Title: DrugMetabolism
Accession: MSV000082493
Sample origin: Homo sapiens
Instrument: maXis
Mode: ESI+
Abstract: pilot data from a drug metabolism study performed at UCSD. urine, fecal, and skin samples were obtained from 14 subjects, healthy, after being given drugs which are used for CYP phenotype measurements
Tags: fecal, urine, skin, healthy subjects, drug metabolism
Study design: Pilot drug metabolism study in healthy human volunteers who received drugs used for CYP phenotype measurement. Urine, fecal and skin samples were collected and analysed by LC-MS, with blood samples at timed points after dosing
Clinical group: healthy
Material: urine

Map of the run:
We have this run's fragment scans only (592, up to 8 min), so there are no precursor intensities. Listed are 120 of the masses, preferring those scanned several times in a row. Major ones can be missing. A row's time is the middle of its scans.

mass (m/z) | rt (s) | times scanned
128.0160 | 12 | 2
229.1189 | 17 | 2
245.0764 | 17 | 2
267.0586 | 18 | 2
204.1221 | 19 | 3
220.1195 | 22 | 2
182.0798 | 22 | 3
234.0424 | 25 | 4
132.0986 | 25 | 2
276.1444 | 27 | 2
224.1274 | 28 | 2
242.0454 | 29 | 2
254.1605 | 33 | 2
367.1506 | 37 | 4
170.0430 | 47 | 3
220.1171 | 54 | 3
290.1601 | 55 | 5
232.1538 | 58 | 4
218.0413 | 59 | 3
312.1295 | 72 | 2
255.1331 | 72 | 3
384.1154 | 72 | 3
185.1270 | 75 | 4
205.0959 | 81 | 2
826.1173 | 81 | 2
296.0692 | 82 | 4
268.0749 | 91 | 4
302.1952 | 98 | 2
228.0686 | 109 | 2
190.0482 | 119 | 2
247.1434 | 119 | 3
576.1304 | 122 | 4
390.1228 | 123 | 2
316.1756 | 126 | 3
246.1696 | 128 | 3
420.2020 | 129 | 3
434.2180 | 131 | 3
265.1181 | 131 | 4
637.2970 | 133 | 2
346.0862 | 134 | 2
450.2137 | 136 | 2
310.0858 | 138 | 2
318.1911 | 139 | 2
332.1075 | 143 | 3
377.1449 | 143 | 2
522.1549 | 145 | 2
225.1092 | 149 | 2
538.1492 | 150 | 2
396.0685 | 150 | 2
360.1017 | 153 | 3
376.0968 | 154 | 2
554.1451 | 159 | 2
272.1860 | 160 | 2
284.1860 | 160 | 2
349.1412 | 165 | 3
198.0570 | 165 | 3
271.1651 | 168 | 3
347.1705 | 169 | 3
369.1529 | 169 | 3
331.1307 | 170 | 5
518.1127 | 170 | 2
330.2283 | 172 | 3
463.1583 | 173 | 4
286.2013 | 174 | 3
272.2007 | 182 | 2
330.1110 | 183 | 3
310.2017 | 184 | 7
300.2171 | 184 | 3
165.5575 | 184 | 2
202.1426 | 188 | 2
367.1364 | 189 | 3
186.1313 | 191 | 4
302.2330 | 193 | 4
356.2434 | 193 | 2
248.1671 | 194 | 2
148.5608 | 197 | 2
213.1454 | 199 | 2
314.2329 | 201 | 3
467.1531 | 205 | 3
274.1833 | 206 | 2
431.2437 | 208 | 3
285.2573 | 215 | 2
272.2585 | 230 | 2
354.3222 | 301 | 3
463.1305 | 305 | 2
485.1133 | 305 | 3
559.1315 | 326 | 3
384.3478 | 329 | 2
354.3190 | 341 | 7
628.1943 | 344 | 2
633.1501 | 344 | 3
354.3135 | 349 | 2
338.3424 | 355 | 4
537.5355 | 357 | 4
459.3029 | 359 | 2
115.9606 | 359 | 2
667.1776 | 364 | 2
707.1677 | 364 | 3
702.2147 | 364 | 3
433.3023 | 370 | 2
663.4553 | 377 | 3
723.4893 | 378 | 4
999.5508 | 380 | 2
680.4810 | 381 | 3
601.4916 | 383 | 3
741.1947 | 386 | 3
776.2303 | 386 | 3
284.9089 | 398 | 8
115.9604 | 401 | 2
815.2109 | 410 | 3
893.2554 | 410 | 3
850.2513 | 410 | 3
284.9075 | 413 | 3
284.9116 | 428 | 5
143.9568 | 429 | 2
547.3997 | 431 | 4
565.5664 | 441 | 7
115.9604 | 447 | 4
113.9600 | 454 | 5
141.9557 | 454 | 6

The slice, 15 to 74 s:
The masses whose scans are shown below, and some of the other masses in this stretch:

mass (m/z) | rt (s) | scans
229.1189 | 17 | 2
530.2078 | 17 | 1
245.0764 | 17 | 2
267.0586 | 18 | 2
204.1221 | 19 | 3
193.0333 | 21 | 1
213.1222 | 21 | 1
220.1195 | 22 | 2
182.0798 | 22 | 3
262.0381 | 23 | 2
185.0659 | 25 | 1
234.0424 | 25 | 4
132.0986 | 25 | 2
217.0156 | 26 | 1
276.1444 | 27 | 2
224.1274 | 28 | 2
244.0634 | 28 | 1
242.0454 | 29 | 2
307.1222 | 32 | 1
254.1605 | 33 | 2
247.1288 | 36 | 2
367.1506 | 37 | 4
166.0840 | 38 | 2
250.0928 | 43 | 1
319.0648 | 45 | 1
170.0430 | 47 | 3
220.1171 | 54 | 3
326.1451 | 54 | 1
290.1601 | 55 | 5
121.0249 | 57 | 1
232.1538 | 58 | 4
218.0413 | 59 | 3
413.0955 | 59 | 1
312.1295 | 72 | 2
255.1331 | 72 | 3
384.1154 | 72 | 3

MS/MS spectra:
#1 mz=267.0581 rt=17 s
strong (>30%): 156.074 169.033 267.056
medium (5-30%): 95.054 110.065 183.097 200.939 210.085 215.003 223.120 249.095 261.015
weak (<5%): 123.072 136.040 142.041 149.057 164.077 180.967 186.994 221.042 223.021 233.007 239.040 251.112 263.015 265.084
Composition C9H12N2NaO6+; not identified further. This ion alone may not settle the call.

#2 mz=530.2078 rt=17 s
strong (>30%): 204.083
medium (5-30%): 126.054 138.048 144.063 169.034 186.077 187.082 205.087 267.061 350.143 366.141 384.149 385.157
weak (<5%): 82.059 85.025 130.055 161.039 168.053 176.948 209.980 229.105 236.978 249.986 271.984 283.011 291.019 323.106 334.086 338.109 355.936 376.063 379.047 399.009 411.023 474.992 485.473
Composition C20H36NO15+; not identified further. Much of the strong signal is not assigned to this ion.

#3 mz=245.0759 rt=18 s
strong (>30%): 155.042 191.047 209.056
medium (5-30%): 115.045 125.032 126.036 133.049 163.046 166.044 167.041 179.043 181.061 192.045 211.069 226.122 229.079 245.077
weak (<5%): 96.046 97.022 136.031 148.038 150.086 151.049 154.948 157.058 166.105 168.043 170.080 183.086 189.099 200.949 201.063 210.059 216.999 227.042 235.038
[M+H]+ of C9H12N2O6, probably Pseudouridine, O=c1[nH]cc(C2OC(CO)C(O)C2O)c(=O)[nH]1. Estimated probability 0.85.
Chance of each structure for C9H12N2O6 [M+H]+:
- Pseudouridine, O=c1[nH]cc(C2OC(CO)C(O)C2O)c(=O)[nH]1, p=85%
- none of these, p=15%
Fragment ions:
- 245.077 C9H13N2O6+ precursor
- 209.056 C9H9N2O4+ loss of 2 H2O
- 181.061 C8H9N2O3+ loss of CH2O2 + H2O
- 179.043 C8H7N2O3+
- 133.049 C5H9O4+ (piece *C1OC(CO)C(O)C1O)

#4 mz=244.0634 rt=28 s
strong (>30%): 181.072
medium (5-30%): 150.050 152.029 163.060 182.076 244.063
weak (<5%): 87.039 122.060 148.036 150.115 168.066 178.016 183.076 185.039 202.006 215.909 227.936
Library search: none. Formula candidates: C10H14NO4S+, score 0.36.

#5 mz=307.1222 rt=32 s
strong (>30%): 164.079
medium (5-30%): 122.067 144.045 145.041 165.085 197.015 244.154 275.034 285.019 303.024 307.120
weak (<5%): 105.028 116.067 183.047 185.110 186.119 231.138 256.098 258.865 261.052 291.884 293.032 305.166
Composition C14H19N4O2S+; not identified further. This scan alone may not settle the call. Much of the strong signal is not assigned to this ion.

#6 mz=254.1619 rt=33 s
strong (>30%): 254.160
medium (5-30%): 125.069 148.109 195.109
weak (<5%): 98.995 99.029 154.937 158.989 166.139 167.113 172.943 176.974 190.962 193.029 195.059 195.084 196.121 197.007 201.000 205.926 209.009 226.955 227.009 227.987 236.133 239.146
Composition C11H20N5O2+; not identified further. This scan alone may not settle the call.

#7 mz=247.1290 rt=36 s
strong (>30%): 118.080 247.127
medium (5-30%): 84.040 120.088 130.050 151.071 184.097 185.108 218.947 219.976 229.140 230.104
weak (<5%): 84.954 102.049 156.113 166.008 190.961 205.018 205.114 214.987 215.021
Composition C10H19N2O5+; not identified further. This scan alone may not settle the call.

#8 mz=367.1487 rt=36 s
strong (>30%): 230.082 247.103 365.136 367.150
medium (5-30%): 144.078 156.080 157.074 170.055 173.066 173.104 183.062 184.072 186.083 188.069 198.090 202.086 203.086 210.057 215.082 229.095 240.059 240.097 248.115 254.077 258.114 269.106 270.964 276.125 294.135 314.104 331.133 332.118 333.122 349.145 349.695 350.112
[M+H]+ of C17H22N2O7; a weak lead is Tryptophan 2-C-mannoside, NC(Cc1c(C2OC(CO)C(O)C(O)C2O)[nH]c2ccccc12)C(=O)O or something close to it. Estimated probability 0.66.
Chance of each structure for C17H22N2O7 [M+H]+:
- Tryptophan 2-C-mannoside, NC(Cc1c(C2OC(CO)C(O)C(O)C2O)[nH]c2ccccc12)C(=O)O, p=47%
- none of these, p=53%
Fragment ions:
- 367.150 C17H23N2O7+ precursor
- 314.104 C17H16NO5+ loss of 2 H2O + NH3
- 294.135 C15H20NO5+ loss of C2H3NO2
- 230.082 C13H12NO3+
- 229.095 C13H13N2O2+
- 215.082 C12H11N2O2+
- 203.086 C16H11+
- 202.086 C12H12NO2+
- 198.090 C13H12NO+
- 188.069 C11H10NO2+
- 183.062 C4H11N2O6+
- 157.074 C10H9N2+
- 156.080 C11H10N+

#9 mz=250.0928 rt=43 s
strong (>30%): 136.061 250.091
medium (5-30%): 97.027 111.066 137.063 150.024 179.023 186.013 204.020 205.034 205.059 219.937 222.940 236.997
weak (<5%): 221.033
Composition C10H12N5O3+; not identified further. This scan alone may not settle the call.

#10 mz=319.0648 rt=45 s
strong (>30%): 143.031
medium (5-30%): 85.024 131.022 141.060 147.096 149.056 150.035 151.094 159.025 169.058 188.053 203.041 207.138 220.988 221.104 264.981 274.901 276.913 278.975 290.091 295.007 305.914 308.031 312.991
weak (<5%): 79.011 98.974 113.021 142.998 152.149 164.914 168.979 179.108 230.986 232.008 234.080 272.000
Composition C12H15O10+; not identified further. This scan alone may not settle the call. Much of the strong signal is not assigned to this ion.

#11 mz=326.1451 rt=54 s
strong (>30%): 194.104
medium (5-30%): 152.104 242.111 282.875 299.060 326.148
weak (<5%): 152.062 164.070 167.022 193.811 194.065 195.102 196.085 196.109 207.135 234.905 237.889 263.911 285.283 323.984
[M+H]+ of C13H19N5O5; a weak lead is CCCNc1nc2c(ncn2C2OC(CO)C(O)C2O)c(=O)[nH]1 or something close to it. Estimated probability 0.53.
Fragment ions:
- 326.148 C13H20N5O5+ precursor
- 242.111 C10H16N3O4+ loss of C3H4N2O
- 196.085 C12H10N3+
- 194.104 C8H12N5O+

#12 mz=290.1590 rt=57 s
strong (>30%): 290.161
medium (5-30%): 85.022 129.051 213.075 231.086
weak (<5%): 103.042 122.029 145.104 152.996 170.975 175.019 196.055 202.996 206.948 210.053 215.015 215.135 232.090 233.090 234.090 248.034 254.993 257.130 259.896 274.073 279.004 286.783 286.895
Best ion formula, uncertain: C13H24NO6+. This scan alone may not settle the call.

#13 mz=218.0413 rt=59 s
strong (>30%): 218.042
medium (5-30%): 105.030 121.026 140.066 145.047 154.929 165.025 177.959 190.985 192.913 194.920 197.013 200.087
Composition C9H9NNaO4+; not identified further. This ion alone may not settle the call.

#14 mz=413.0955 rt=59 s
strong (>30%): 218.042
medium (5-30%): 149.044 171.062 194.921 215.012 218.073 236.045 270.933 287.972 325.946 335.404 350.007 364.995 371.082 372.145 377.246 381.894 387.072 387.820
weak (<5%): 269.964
Ion C18H18N2NaO8+, likely [2M+Na]+ of C9H9NO4; structure open. This ion alone may not settle the call. Estimated probability 0.71.
Fragment ions:
- 371.082 C16H16N2NaO7+ loss of C2H2O
- 171.062 C6H12NaO4+
- 149.044 C5H9O5+

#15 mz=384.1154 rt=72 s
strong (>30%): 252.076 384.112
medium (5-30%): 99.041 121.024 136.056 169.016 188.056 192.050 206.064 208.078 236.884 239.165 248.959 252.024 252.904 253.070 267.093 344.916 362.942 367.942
[M+H]+ of C14H17N5O8; best candidate, uncertain: S-N6-succinyladenosine, O=C(O)CC(Nc1ncnc2c1ncn2C1OC(CO)C(O)C1O)C(=O)O.

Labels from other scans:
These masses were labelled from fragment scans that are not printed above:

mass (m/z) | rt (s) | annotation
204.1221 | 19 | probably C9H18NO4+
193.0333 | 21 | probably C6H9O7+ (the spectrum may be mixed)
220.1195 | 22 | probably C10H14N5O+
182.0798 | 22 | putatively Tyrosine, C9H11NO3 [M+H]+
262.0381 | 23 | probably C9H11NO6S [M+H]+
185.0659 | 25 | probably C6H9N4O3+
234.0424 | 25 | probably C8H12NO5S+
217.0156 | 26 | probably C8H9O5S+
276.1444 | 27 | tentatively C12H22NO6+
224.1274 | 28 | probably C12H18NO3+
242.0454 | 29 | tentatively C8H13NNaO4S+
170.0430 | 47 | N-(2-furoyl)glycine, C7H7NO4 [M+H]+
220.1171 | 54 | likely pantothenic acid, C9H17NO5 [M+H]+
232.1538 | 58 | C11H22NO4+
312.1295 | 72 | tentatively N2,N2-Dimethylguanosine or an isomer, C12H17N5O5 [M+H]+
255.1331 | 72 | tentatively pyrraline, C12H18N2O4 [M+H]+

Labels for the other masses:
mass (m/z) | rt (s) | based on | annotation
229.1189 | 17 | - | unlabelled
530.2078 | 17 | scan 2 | probably C20H36NO15+ (the spectrum may be mixed)
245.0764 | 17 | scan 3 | likely Pseudouridine, C9H12N2O6 [M+H]+
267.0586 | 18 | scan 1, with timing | probably [M+Na]+ of the molecule that gives 245.0764 (likely Pseudouridine)
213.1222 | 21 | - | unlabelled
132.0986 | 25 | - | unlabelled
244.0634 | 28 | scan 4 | unlabelled
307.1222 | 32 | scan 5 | probably C14H19N4O2S+ (the spectrum may be mixed)
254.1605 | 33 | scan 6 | probably C11H20N5O2+
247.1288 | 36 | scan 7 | probably C10H19N2O5+
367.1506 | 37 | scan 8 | tentatively Tryptophan 2-C-mannoside or an isomer, C17H22N2O7 [M+H]+
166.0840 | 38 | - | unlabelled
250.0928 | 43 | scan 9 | probably C10H12N5O3+
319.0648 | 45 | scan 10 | probably C12H15O10+ (the spectrum may be mixed)
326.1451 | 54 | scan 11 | tentatively CCCNc1nc2c(ncn2C2OC(CO)C(O)C2O)c(=O)[nH]1 or an isomer, C13H19N5O5 [M+H]+
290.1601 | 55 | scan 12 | tentatively C13H24NO6+
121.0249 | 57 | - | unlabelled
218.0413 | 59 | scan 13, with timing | probably [M+Na]+ of the molecule that gives 413.0955 (C9H9NO4)
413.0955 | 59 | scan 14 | probably C9H9NO4 [2M+Na]+
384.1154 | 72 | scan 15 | tentatively S-N6-succinyladenosine, C14H17N5O8 [M+H]+

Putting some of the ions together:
- At 17 s, 2 masses probably come from one molecule, likely Pseudouridine (C9H12N2O6): 245.0764 [M+H]+ and 267.0586 [M+Na]+.
- At 59 s, 2 masses probably come from one molecule, C9H9NO4: 413.0955 [2M+Na]+ and 218.0413 [M+Na]+.